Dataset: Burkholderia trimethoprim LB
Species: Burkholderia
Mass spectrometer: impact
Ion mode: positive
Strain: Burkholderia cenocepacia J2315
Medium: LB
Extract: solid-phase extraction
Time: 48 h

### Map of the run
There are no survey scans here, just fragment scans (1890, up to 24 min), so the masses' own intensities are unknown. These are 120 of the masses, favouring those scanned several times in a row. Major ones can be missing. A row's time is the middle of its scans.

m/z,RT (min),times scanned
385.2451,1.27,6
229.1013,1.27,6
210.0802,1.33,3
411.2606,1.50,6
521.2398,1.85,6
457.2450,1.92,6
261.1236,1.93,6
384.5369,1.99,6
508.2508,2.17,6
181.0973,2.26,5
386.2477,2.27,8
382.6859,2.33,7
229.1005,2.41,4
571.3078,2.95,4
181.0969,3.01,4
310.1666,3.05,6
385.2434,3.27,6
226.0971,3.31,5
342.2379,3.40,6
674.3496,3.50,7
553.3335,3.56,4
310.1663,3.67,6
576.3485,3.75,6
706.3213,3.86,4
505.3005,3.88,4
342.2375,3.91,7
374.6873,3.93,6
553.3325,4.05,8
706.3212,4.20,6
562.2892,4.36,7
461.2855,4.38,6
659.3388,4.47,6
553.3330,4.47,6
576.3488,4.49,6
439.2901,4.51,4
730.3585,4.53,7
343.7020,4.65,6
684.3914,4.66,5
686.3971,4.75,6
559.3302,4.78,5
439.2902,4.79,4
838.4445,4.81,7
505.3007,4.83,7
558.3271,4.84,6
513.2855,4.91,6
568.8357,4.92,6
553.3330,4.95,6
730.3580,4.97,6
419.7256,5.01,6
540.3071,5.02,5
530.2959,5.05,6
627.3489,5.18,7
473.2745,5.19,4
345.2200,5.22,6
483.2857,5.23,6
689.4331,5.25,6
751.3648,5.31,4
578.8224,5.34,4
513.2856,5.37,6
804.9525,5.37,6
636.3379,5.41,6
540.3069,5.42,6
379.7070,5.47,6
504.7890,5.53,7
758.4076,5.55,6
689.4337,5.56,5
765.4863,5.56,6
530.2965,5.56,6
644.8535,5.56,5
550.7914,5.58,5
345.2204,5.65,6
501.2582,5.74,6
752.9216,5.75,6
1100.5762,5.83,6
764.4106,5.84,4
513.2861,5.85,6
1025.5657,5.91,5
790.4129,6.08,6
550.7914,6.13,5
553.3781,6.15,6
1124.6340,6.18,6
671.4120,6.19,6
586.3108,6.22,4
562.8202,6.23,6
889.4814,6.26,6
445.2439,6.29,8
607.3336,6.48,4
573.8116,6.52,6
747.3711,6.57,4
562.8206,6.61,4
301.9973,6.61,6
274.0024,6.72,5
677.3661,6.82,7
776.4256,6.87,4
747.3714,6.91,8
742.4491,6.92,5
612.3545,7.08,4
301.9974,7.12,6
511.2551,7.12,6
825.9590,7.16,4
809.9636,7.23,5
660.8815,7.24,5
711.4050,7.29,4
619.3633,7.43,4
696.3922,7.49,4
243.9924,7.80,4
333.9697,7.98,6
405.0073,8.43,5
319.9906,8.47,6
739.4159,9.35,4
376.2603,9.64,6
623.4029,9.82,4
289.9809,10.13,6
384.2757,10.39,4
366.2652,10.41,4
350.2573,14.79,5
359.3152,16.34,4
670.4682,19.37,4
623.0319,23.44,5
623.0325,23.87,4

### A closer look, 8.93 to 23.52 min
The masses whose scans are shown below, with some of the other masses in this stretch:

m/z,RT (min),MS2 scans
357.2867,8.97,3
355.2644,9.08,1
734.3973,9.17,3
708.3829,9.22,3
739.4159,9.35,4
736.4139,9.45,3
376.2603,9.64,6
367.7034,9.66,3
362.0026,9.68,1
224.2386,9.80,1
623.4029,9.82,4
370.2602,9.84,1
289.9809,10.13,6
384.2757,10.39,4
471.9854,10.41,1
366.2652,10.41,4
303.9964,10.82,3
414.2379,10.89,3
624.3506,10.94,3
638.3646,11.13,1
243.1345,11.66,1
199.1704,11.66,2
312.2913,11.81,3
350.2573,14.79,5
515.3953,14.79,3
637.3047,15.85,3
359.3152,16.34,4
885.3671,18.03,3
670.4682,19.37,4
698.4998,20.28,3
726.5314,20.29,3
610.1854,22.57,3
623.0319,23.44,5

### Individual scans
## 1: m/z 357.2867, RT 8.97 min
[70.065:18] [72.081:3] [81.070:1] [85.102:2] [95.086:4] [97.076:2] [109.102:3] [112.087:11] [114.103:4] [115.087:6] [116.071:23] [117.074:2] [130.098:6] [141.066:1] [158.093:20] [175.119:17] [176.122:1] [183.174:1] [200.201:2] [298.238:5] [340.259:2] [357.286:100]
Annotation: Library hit: Arg-C12:0; C18H36N4O3; [M+H]+; CCCCCCCCCCCC(=O)NC(CCCN=C(N)N)C(=O)O. Chain, branch and double-bond positions are not determined.
Assigned peaks: 70.065 = C4H8N+; 72.081 = C4H10N+; 81.070 = C6H9+; 85.102 = C6H13+; 95.086 = C7H11+; 97.076 = C5H9N2+; 109.102 = C8H13+; 112.087 = C5H10N3+; 114.103 = C5H12N3+; 115.087 = C5H11N2O+; 116.071 = C5H10NO2+; 130.098 = C5H12N3O+; 141.066 = C6H9N2O2+; 158.093 = C6H12N3O2+; 175.119 = C6H15N4O2+; 183.174 = C12H23O+; 200.201 = C12H26NO+; 298.238 = C17H32NO3+; 340.259 = C18H34N3O3+; 357.286 = precursor

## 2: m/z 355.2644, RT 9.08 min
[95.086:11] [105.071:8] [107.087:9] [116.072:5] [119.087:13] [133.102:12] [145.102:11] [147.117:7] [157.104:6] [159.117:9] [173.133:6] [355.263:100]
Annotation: The ion is C24H35O2+. (p = 1.00). Likely class: Steroids and steroid derivatives.
Assigned peaks: 95.086 = C7H11+; 105.071 = C8H9+; 107.087 = C8H11+; 119.087 = C9H11+; 133.102 = C10H13+; 145.102 = C11H13+; 147.117 = C11H15+; 159.117 = C12H15+; 173.133 = C13H17+; 355.263 = precursor
Structure candidates for C24H38O4 [M+H-2H2O]+, most likely first: Apocholic acid, CC(CCC(=O)O)C1CCC2=C3CCC4CC(O)CCC4(C)C3CC(O)C21C (0.18); 7alpha,12alpha-Dihydroxy-5beta-chol-3-en-24-oic Acid, CC(CCC(=O)O)C1CCC2C3C(O)CC4C=CCCC4(C)C3CC(O)C12C (0.06); CC(CCC(=O)O)=C1CCC2C3C(O)CC4CC(O)CCC4(C)C3CCC12C (0.04); none of these (0.72)

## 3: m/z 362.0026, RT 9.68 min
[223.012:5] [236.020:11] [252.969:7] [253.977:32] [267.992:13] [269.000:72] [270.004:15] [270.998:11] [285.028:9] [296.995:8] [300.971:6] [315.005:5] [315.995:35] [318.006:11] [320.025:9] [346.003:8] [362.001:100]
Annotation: Likely metal adduct ion. (p = 0.56)

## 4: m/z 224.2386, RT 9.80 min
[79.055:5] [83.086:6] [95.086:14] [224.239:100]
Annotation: The ion is C15H30N+. (p = 0.93).
Assigned peaks: 79.055 = C6H7+; 83.086 = C6H11+; 95.086 = C7H11+; 224.239 = precursor

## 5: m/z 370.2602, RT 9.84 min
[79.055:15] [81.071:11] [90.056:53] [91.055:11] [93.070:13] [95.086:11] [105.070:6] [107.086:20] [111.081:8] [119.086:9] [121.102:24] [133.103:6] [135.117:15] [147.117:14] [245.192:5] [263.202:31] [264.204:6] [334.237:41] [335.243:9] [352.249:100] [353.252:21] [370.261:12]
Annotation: The ion is C20H36NO5+. (p = 0.99).
Assigned peaks: 79.055 = C6H7+; 81.071 = C6H9+; 90.056 = C3H8NO2+; 91.055 = C7H7+; 93.070 = C7H9+; 95.086 = C7H11+; 105.070 = C8H9+; 107.086 = C8H11+; 111.081 = C7H11O+; 119.086 = C9H11+; 121.102 = C9H13+; 133.103 = C10H13+; 135.117 = C10H15+; 147.117 = C11H15+; 245.192 = C17H25O+; 263.202 = C17H27O2+; 334.237 = C20H32NO3+; 352.249 = C20H34NO4+; 370.261 = precursor

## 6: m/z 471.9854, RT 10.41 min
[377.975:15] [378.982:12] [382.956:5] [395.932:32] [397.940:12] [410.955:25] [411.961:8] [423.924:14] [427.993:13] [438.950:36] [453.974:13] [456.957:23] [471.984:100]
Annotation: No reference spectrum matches. No confident formula. Precursor loses H2O to 453.974, CO2 to 427.993.

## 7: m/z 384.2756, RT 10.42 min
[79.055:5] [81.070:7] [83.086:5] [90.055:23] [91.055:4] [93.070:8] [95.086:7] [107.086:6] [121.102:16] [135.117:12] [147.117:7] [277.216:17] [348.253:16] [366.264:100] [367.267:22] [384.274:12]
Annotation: The ion is C21H38NO5+. (p = 0.99).
Assigned peaks: 79.055 = C6H7+; 81.070 = C6H9+; 83.086 = C6H11+; 90.055 = C3H8NO2+; 91.055 = C7H7+; 93.070 = C7H9+; 95.086 = C7H11+; 107.086 = C8H11+; 121.102 = C9H13+; 135.117 = C10H15+; 147.117 = C11H15+; 277.216 = C18H29O2+; 348.253 = C21H34NO3+; 366.264 = C21H36NO4+; 384.274 = precursor

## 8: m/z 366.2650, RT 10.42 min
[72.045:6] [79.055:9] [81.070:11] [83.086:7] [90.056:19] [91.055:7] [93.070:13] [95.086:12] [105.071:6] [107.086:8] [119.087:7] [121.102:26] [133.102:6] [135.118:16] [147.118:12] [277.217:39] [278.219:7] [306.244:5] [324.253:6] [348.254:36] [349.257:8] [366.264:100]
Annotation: The ion is C21H36NO4+. (p = 0.99).
Assigned peaks: 72.045 = C3H6NO+; 79.055 = C6H7+; 81.070 = C6H9+; 83.086 = C6H11+; 90.056 = C3H8NO2+; 91.055 = C7H7+; 93.070 = C7H9+; 95.086 = C7H11+; 105.071 = C8H9+; 107.086 = C8H11+; 119.087 = C9H11+; 121.102 = C9H13+; 133.102 = C10H13+; 135.118 = C10H15+; 147.118 = C11H15+; 277.217 = C18H29O2+; 306.244 = C19H32NO2+; 324.253 = C19H34NO3+; 348.254 = C21H34NO3+; 366.264 = precursor

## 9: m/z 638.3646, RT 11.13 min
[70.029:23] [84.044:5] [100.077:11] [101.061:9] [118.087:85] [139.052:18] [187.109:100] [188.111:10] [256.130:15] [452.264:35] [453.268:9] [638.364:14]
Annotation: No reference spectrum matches. No confident formula. Small ions: 118.087 C5H12NO2+, 70.029 C3H4NO+.

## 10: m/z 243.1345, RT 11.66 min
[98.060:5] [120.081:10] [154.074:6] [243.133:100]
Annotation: Ion formula probably C11H19N2O4+. (p = 0.54).
Assigned peaks: 98.060 = C5H8NO+; 120.081 = C8H10N+; 243.133 = precursor

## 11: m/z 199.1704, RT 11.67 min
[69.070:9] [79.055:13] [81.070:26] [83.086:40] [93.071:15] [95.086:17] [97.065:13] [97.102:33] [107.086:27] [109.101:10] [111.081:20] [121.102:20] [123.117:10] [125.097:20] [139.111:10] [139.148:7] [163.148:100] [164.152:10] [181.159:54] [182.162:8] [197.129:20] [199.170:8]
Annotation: Likely 5-Dodecanolide, CCCCCCCC1CCCC(=O)O1 (C12H22O2, [M+H]+). (p = 0.71). Likely class: Lactones.
Assigned peaks: 69.070 = C5H9+; 79.055 = C6H7+; 81.070 = C6H9+; 83.086 = C6H11+; 93.071 = C7H9+; 95.086 = C7H11+; 97.065 = C6H9O+; 97.102 = C7H13+; 107.086 = C8H11+; 109.101 = C8H13+; 111.081 = C7H11O+; 121.102 = C9H13+; 123.117 = C9H15+; 125.097 = C8H13O+; 139.111 = C9H15O+; 139.148 = C10H19+; 163.148 = C12H19+; 181.159 = C12H21O+; 199.170 = precursor
Structure candidates for C12H22O2 [M+H]+, most likely first: 5-Dodecanolide, CCCCCCCC1CCCC(=O)O1 (0.71); gamma-Dodecalactone, CCCCCCCCC1CCC(=O)O1 (0.05); 7-Hexyloxepan-2-one, CCCCCCC1CCCCC(=O)O1 (0.05); none of these (0.19)

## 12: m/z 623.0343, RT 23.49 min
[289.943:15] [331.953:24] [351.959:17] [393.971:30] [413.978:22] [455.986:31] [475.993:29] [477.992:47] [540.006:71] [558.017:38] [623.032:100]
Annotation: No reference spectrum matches. Tentative formulas, best first: C21H19O22+ 0.14.

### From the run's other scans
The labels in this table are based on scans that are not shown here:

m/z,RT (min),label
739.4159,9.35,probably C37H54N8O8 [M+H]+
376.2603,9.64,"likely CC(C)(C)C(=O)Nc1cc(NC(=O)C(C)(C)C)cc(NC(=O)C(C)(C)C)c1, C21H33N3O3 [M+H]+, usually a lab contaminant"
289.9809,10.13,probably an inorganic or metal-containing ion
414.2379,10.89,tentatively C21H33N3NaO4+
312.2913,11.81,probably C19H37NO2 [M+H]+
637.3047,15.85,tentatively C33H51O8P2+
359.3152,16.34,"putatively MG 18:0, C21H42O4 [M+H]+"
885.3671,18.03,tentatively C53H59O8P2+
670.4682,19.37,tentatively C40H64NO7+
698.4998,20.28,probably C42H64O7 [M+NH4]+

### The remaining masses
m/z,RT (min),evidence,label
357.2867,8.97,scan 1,"putatively Arg-C12:0 or an isomer, C18H36N4O3 [M+H]+"
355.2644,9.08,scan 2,C24H35O2+
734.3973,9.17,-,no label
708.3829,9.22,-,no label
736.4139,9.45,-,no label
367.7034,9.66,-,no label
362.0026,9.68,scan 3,probably a metal adduct ion
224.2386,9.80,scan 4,C15H30N+
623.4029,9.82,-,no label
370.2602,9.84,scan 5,C20H36NO5+
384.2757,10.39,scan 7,C21H38NO5+
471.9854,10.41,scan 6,no label
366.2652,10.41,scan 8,C21H36NO4+
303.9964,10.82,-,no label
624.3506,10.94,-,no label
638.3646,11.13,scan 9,no label
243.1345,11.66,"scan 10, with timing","tentatively C11H19N2O4+, though it may just be [M+2Na-H]+ of the molecule that gives 199.1704 (likely 5-Dodecanolide)"
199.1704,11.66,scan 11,"likely 5-Dodecanolide, C12H22O2 [M+H]+"
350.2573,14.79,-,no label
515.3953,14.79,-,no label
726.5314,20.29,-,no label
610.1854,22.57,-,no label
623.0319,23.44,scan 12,no label